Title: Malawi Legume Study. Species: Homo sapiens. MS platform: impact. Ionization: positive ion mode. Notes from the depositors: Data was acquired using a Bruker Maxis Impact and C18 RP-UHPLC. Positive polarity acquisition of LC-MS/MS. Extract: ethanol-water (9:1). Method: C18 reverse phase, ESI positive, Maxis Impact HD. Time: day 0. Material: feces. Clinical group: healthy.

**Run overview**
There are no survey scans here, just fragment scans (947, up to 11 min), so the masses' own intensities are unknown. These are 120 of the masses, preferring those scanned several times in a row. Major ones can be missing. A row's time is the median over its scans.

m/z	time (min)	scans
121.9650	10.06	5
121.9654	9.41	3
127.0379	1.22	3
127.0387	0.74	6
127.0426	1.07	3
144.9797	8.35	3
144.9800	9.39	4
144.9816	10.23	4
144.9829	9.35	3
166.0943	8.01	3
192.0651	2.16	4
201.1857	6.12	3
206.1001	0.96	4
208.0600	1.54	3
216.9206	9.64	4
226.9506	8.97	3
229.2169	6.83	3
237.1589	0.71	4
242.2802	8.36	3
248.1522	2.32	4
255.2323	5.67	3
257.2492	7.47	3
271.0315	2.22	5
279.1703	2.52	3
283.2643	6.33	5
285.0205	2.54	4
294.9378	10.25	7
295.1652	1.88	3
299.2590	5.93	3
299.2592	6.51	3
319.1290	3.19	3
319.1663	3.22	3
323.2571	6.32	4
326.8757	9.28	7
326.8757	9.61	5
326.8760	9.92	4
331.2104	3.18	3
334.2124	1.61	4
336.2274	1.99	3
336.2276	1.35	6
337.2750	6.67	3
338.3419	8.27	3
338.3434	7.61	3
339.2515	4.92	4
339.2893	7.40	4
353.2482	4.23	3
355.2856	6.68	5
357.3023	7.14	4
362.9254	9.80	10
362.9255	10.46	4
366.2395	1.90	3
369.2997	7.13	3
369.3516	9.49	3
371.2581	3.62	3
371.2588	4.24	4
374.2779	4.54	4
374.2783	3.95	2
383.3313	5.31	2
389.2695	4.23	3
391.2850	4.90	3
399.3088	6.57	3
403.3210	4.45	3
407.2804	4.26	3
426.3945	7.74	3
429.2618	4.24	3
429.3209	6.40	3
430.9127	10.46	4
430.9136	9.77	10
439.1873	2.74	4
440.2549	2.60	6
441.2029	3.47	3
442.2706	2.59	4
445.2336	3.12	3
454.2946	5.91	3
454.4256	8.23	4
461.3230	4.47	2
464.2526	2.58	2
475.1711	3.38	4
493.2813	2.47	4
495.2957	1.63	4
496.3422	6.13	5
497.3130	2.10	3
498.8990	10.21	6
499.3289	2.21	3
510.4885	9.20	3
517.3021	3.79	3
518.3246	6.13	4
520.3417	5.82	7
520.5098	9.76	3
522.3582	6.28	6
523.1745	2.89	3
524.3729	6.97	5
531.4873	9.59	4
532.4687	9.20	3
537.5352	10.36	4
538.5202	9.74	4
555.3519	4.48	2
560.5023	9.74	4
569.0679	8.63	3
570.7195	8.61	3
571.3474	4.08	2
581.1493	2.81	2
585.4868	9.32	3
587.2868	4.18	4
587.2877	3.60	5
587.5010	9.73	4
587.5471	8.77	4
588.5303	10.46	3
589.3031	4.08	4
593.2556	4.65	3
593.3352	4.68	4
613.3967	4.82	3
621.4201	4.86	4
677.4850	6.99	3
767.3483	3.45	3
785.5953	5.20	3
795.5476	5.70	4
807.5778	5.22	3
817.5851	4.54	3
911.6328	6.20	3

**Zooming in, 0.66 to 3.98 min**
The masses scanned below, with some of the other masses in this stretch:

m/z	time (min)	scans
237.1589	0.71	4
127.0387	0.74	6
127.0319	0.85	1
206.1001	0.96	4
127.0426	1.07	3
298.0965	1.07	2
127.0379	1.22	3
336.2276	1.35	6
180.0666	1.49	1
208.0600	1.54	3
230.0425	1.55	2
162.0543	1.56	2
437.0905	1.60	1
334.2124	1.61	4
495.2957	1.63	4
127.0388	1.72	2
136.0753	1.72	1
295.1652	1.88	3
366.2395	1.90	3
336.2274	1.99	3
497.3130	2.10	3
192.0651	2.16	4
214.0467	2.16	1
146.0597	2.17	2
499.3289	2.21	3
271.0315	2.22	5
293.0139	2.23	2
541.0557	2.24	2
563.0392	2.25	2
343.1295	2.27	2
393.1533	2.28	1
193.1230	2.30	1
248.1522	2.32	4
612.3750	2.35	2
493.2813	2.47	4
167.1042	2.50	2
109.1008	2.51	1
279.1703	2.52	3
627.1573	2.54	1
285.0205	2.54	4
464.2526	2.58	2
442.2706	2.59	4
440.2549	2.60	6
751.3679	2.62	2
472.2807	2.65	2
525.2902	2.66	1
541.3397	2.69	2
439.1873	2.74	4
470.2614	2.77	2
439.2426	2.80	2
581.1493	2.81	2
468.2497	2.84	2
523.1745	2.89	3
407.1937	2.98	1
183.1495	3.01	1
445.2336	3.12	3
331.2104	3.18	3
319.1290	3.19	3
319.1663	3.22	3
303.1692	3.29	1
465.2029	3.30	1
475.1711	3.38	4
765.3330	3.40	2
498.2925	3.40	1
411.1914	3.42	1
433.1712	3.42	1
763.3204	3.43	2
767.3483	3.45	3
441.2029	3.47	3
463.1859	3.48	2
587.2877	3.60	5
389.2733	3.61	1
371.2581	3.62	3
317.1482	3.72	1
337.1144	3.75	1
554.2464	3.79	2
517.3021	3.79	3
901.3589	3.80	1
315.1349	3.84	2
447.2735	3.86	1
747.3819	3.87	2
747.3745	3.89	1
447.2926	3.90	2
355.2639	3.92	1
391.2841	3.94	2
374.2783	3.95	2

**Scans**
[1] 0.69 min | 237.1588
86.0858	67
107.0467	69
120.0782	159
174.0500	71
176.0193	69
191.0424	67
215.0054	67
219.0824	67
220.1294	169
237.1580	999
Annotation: Composition C13H21N2O2+; not identified further. A better scan would help confirm this.

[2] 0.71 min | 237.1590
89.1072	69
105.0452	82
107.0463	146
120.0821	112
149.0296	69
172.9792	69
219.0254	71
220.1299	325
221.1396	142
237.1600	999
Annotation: Best ion formula, uncertain: C13H21N2O2+.

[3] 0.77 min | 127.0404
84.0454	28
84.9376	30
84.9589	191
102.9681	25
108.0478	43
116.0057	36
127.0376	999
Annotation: Reads as inorganic or metal-containing ion.

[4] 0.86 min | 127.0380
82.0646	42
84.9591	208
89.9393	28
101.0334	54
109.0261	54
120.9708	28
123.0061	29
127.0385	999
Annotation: Best ion formula, uncertain: C6H7O3+. A better scan would help confirm this.

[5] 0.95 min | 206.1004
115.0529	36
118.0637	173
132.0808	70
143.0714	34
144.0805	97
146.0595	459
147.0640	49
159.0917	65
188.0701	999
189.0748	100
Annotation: By mass alone: 144.0805 C10H10N+, 132.0808 C9H10N+.

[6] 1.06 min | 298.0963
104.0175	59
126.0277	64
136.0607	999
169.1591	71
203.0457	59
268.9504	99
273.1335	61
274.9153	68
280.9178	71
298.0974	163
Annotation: Tentatively 5'-methylthioadenosine, CSCC1OC(n2cnc3c(N)ncnc32)C(O)C1O (C11H15N5O3S, [M+H]+). A better scan would help confirm this.
Candidates for C11H15N5O3S [M+H]+, with the chance of each:
  5'-methylthioadenosine, CSCC1OC(n2cnc3c(N)ncnc32)C(O)C1O (0.52)
  CSC1C(O)C(CO)OC1n1cnc2c(N)ncnc21 (0.09)
  CC1(n2cnc3c(N)ncnc32)OC(CO)C(O)C1S (0.04)
  something else (0.35)
Peak assignments:
  104.0175 C3H6NOS+
  136.0607 C5H6N5+
  203.0457 C10H7N2O3+
  298.0974 precursor

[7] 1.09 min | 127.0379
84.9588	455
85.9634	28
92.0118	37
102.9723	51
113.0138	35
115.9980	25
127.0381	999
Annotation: Reads as inorganic or metal-containing ion.

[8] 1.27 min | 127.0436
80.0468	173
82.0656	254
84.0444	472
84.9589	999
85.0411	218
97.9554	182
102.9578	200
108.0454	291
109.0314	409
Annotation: By mass alone: 82.0656 C5H8N+.

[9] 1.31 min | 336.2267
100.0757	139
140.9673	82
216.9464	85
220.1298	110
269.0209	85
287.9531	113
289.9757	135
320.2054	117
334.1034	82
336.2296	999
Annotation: Best ion formula, uncertain: C18H30N3O3+. A better scan would help confirm this.

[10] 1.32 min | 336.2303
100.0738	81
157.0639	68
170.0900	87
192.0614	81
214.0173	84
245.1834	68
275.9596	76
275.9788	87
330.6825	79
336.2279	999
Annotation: Best ion formula, uncertain: C18H30N3O3+. A better scan would help confirm this.

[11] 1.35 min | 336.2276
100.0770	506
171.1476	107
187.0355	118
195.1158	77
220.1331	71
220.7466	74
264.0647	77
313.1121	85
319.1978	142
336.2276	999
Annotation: Best ion formula, uncertain: C18H30N3O3+. A better scan would help confirm this.

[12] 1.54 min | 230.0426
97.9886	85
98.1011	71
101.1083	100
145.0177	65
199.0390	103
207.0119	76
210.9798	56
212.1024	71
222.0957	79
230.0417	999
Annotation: Best ion formula, uncertain: C10H9NNaO4+. Another ion of the same compound would help confirm this.

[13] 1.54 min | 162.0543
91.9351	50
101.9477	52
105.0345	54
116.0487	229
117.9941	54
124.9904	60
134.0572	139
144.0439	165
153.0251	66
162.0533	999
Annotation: Losses from the precursor: H2O to 144.0439, CH2O2 to 116.0487.

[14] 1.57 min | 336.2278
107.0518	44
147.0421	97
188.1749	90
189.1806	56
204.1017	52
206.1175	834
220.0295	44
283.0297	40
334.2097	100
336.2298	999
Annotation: Ion C18H30N3O3+, likely [M+H]+ of C18H29N3O3; structure open. Likely class: Phenols. A better scan would help confirm this.
Candidates for C18H29N3O3 [M+H]+, with the chance of each:
  CC(=O)NCCCCNCCCNC(=O)CCc1ccc(O)cc1 (in silico) (0.20)
  something else (0.80)
Peak assignments:
  188.1749 C9H22N3O+
  204.1017 C12H14NO2+
  206.1175 C12H16NO2+
  336.2298 precursor

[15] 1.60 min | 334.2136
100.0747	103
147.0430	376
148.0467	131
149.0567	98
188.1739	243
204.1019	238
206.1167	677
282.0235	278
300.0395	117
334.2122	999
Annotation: Best ion formula, uncertain: C18H28N3O3+. A better scan would help confirm this.

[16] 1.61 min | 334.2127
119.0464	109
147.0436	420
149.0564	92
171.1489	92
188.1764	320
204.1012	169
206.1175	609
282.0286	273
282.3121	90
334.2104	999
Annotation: Ion C18H28N3O3+, likely [M+H]+ of C18H27N3O3; structure open. A better scan would help confirm this.
Candidates for C18H27N3O3 [M+H]+, with the chance of each:
  CC(=O)NCCCNCCCCNC(=O)C=Cc1ccc(O)cc1 (in silico) (0.17)
  something else (0.83)
Peak assignments:
  119.0464 C3H7N2O3+
  147.0436 C9H7O2+
  171.1489 C9H19N2O+
  188.1764 C9H22N3O+
  204.1012 C12H14NO2+
  206.1175 C12H16NO2+
  334.2104 precursor

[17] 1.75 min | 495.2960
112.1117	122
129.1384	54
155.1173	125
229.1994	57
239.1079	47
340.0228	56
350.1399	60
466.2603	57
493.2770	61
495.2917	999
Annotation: By mass alone: 129.1384 C7H17N2+, 112.1117 C7H14N+.

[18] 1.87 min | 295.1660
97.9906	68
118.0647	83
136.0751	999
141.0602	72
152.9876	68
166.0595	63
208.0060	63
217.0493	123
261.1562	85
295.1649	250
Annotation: [M+H]+ of C15H22N2O4; a weak lead is H-Tyr-Leu-OH, CC(C)CC(NC(=O)C(N)Cc1ccc(O)cc1)C(=O)O or something close to it. Likely class: Carboxylic acids and derivatives.
Candidates for C15H22N2O4 [M+H]+, with the chance of each:
  H-Tyr-Leu-OH, CC(C)CC(NC(=O)C(N)Cc1ccc(O)cc1)C(=O)O (0.14)
  something else (0.86)
Peak assignments:
  118.0647 C8H8N+
  136.0751 C8H10NO+
  295.1649 precursor

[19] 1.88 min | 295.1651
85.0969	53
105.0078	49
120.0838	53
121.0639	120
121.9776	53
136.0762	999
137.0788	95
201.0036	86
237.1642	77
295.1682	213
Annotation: Ion C15H23N2O4+, likely [M+H]+ of C15H22N2O4; structure open.
Candidates for C15H22N2O4 [M+H]+, with the chance of each:
  H-Tyr-Leu-OH, CC(C)CC(NC(=O)C(N)Cc1ccc(O)cc1)C(=O)O (0.15)
  CCCCC(NC(=O)C(N)Cc1ccc(O)cc1)C(=O)O (0.04)
  H-Tyr-Ile-OH, CCC(C)C(NC(=O)C(N)Cc1ccc(O)cc1)C(=O)O (0.04)
  something else (0.77)
Peak assignments:
  121.0639 C8H9O+
  136.0762 C8H10NO+
  295.1682 precursor

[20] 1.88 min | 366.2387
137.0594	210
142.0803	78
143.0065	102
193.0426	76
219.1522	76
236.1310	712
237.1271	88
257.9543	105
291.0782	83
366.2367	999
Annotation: Ion C19H32N3O4+, likely [M+H]+ of C19H31N3O4; structure open. A better scan would help confirm this.
Candidates for C19H31N3O4 [M+H]+, with the chance of each:
  COc1cc(CCC(=O)NCCCNCCCCNC(C)=O)ccc1O (in silico) (0.18)
  something else (0.82)
Peak assignments:
  137.0594 C8H9O2+
  237.1271 C17H17O+
  366.2367 precursor

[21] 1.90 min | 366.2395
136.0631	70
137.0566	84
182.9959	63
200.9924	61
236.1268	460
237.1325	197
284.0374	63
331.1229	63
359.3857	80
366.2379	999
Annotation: Composition C19H32N3O4+; not identified further. A better scan would help confirm this.

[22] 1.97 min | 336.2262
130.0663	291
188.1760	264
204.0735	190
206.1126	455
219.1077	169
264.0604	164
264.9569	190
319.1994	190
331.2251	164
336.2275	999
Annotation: Best ion formula, uncertain: C18H30N3O3+. A better scan would help confirm this. Some main peaks are unassigned, so the spectrum may be mixed.

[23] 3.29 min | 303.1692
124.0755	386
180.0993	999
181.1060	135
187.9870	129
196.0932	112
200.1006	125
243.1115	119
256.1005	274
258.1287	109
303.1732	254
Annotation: Composition C17H23N2O3+; not identified further. A better scan would help confirm this. Some main peaks are unassigned, so the spectrum may be mixed.

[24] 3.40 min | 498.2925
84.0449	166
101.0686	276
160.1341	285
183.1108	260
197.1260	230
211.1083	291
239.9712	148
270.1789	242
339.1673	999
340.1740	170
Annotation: By mass alone: 160.1341 C8H18NO2+, 84.0449 C4H6NO+. Often a marker: 84.0449 (glutamate or glutamine fragment); isomers are possible.

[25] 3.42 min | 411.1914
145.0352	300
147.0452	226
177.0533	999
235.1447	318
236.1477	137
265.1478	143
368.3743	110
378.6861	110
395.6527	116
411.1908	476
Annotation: Ion C23H27N2O5+, likely [M+H]+ of C23H26N2O5; structure open.
Candidates for C23H26N2O5 [M+H]+, with the chance of each:
  COc1cc(C=CC(=O)NCCCCNC(=O)C=Cc2ccc(O)cc2)ccc1O (0.39)
  Coumaroyl feruloylputrescine, COc1cc(C=CC(=O)N(CCCCN)C(=O)C=Cc2ccc(O)cc2)ccc1O (0.05)
  something else (0.56)
Peak assignments:
  147.0452 C9H7O2+
  177.0533 C10H9O3+
  235.1447 C13H19N2O2+
  411.1908 precursor

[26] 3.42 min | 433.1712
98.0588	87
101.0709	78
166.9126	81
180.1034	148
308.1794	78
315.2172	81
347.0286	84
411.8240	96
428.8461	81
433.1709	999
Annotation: Comes out with scan 25, and the two masses fit one molecule, C23H26N2O5, as [M+H]+ there and [M+Na]+ here. That would make the ion C23H26N2NaO5+.

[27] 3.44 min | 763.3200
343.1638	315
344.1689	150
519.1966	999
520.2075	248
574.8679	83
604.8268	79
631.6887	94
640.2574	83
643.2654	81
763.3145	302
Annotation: Best ion formula, uncertain: C39H47N4O12+.
Peak assignments:
  520.2075 C28H30N3O7+
  640.2574 C37H38NO9+
  763.3145 precursor

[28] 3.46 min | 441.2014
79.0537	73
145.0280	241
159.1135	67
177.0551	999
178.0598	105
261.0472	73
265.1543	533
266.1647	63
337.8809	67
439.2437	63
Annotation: [M+H]+ of C24H28N2O6; probably Diferuloyl putrescine, COc1cc(C=CC(=O)NCCCCNC(=O)C=Cc2ccc(O)c(OC)c2)ccc1O or a near isomer. Likely class: Cinnamic acids and derivatives.
Candidates for C24H28N2O6 [M+H]+, with the chance of each:
  Diferuloyl putrescine, COc1cc(C=CC(=O)NCCCCNC(=O)C=Cc2ccc(O)c(OC)c2)ccc1O (0.45)
  COc1ccc(C=CC(=O)NCCCCNC(=O)C=Cc2ccc(OC)c(O)c2)cc1O (0.11)
  something else (0.44)
Peak assignments:
  79.0537 C6H7+
  145.0280 C9H5O2+
  159.1135 C7H15N2O2+
  177.0551 C10H9O3+
  265.1543 C14H21N2O3+

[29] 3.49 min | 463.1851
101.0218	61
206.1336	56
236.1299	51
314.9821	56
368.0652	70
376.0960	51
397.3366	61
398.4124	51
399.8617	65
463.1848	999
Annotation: Appears at about the same time as scan 28, and together they fit one molecule, C24H28N2O6, as [M+H]+ there and [M+Na]+ here. The ion is then C24H28N2NaO6+.

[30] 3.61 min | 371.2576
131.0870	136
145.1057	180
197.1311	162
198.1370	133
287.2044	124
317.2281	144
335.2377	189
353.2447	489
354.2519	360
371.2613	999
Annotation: Losses from the precursor: 2 H2O to 335.2377.

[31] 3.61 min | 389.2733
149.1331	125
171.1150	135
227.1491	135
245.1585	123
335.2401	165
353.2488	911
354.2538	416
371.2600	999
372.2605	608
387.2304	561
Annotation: Losses from the precursor: 3 H2O to 335.2401. By mass alone: 149.1331 C11H17+.

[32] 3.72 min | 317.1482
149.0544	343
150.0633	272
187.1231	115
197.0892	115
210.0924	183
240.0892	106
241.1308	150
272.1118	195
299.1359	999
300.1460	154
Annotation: Best ion formula, uncertain: C17H21N2O4+. A better scan would help confirm this.

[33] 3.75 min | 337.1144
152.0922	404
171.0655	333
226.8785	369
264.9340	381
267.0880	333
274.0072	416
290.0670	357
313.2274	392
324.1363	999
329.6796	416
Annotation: Best ion formula, uncertain: C17H18N2NaO4+. Another ion of the same compound would help confirm this.

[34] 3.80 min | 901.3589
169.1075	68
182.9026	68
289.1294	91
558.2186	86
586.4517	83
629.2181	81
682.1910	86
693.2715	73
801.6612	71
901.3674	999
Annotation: Best ion formula, uncertain: C48H54N4NaO12+. Another ion of the same compound would help confirm this.

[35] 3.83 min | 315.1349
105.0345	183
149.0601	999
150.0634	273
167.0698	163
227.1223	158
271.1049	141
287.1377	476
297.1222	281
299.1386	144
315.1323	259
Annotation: Ion C17H19N2O4+, likely [M+H]+ of C17H18N2O4; structure open.
Peak assignments:
  105.0345 C7H5O+
  149.0601 C9H9O2+
  167.0698 C9H11O3+
  287.1377 C16H19N2O3+ (CO lost)
  297.1222 C17H17N2O3+ (H2O lost)
  315.1323 precursor

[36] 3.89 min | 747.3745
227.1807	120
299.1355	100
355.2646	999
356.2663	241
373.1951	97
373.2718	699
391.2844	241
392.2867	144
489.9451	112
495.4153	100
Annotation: Best ion formula, uncertain: C36H59O16+. A better scan would help confirm this.
Peak assignments:
  227.1807 C17H23+
  299.1355 C11H23O9+
  355.2646 C24H35O2+
  373.1951 C29H25+
  373.2718 C24H37O3+
  391.2844 C24H39O4+

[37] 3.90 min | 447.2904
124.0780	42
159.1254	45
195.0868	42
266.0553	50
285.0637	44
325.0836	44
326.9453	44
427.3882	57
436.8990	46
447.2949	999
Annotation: Best ion formula, uncertain: C21H44NaO8+. Another ion of the same compound would help confirm this.

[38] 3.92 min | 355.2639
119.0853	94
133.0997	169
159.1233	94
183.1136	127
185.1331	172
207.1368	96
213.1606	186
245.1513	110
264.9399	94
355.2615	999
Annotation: Best ion formula, uncertain: C24H35O2+. Possibly formed in the source.

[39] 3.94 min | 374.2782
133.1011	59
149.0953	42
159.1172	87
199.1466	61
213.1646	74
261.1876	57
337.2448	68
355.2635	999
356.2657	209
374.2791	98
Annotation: By mass alone: 159.1172 C12H15+, 133.1011 C10H13+. Formula candidates: C22H36N3O2+, score 0.30.

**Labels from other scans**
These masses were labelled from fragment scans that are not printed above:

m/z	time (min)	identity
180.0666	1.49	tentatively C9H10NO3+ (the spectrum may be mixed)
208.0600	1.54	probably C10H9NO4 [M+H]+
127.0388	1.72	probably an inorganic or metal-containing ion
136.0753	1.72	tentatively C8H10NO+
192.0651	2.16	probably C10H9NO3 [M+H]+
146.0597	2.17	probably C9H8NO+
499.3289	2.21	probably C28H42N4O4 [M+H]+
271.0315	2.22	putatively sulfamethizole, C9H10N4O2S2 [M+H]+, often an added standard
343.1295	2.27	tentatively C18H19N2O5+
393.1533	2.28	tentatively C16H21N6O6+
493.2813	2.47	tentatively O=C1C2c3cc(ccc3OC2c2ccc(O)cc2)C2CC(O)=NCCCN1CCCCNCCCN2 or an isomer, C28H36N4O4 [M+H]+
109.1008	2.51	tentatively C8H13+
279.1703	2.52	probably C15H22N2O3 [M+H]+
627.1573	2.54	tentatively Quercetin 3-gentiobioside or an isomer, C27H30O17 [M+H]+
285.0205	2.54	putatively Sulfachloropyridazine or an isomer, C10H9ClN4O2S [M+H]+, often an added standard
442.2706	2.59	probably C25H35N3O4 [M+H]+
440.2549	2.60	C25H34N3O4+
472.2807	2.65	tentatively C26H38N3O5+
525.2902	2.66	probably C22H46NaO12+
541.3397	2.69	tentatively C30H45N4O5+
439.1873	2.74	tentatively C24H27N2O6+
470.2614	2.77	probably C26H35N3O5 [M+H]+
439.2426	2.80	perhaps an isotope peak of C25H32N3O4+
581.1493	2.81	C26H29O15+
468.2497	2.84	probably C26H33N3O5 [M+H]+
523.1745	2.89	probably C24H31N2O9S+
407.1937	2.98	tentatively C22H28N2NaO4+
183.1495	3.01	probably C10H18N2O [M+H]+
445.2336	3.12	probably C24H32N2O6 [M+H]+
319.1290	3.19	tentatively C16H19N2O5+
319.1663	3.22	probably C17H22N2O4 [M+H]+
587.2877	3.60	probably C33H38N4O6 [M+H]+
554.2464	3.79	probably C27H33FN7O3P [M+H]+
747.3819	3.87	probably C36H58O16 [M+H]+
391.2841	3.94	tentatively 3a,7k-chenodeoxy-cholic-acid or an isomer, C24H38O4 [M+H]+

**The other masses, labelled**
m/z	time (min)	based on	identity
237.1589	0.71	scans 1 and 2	probably C13H21N2O2+
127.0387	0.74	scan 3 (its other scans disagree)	probably an inorganic or metal-containing ion
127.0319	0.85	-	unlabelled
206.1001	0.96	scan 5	unlabelled
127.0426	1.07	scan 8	unlabelled
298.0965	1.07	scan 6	tentatively 5'-methylthioadenosine, C11H15N5O3S [M+H]+
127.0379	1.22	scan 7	probably an inorganic or metal-containing ion
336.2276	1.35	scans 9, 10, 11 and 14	probably C18H29N3O3 [M+H]+
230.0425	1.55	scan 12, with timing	probably [M+Na]+ of the molecule that gives 208.0600 (C10H9NO4)
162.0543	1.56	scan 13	unlabelled
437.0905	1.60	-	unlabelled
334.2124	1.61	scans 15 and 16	probably C18H27N3O3 [M+H]+
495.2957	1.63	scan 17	unlabelled
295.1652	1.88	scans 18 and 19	tentatively H-Tyr-Leu-OH or an isomer, C15H22N2O4 [M+H]+
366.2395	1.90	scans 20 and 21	probably C19H31N3O4 [M+H]+
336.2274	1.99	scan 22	tentatively C18H30N3O3+ (the spectrum may be mixed)
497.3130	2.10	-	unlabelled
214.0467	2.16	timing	probably [M+Na]+ of the molecule that gives 192.0651 (C10H9NO3)
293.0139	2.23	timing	probably [M+Na]+ of the molecule that gives 271.0315 (putatively sulfamethizole), often an added standard
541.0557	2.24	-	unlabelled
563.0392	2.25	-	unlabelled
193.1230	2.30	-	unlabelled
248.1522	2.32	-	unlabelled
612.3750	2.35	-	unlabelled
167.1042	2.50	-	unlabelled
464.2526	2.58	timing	probably [M+Na]+ of the molecule that gives 442.2706 (C25H35N3O4)
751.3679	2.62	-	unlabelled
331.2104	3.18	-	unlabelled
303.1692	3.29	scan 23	probably C17H23N2O3+ (the spectrum may be mixed)
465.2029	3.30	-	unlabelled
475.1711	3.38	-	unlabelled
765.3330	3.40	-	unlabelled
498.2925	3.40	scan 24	unlabelled
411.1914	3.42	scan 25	probably C23H26N2O5 [M+H]+
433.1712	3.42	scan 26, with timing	probably [M+Na]+ of the molecule that gives 411.1914 (C23H26N2O5)
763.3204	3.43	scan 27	tentatively C39H47N4O12+
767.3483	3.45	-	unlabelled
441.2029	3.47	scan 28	likely Diferuloyl putrescine or an isomer, C24H28N2O6 [M+H]+
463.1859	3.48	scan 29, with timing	probably [M+Na]+ of the molecule that gives 441.2029 (likely Diferuloyl putrescine or an isomer)
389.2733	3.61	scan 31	unlabelled
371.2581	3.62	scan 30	unlabelled
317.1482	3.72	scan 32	tentatively C17H21N2O4+
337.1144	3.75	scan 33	tentatively C17H18N2NaO4+
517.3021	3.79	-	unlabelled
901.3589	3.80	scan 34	tentatively C48H54N4NaO12+
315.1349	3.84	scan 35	probably C17H18N2O4 [M+H]+
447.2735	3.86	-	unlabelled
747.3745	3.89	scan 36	tentatively C36H59O16+
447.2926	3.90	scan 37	tentatively C21H44NaO8+
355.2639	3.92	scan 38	tentatively C24H35O2+
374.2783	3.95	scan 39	unlabelled

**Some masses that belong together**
- At 1.54 min, 2 masses probably come from one molecule, C10H9NO4: 208.0600 [M+H]+ and 230.0425 [M+Na]+.
- At 2.16 min, 2 masses probably come from one molecule, C10H9NO3: 192.0651 [M+H]+ and 214.0467 [M+Na]+.
- At 2.22 min, 2 masses probably come from one molecule, putatively sulfamethizole (C9H10N4O2S2), often an added standard: 271.0315 [M+H]+ and 293.0139 [M+Na]+.
- At 2.59 min, 2 masses probably come from one molecule, C25H35N3O4: 442.2706 [M+H]+ and 464.2526 [M+Na]+.
- At 3.42 min, 2 masses probably come from one molecule, C23H26N2O5: 411.1914 [M+H]+ and 433.1712 [M+Na]+.
- At 3.47 min, 2 masses probably come from one molecule, likely Diferuloyl putrescine or an isomer (C24H28N2O6): 441.2029 [M+H]+ and 463.1859 [M+Na]+.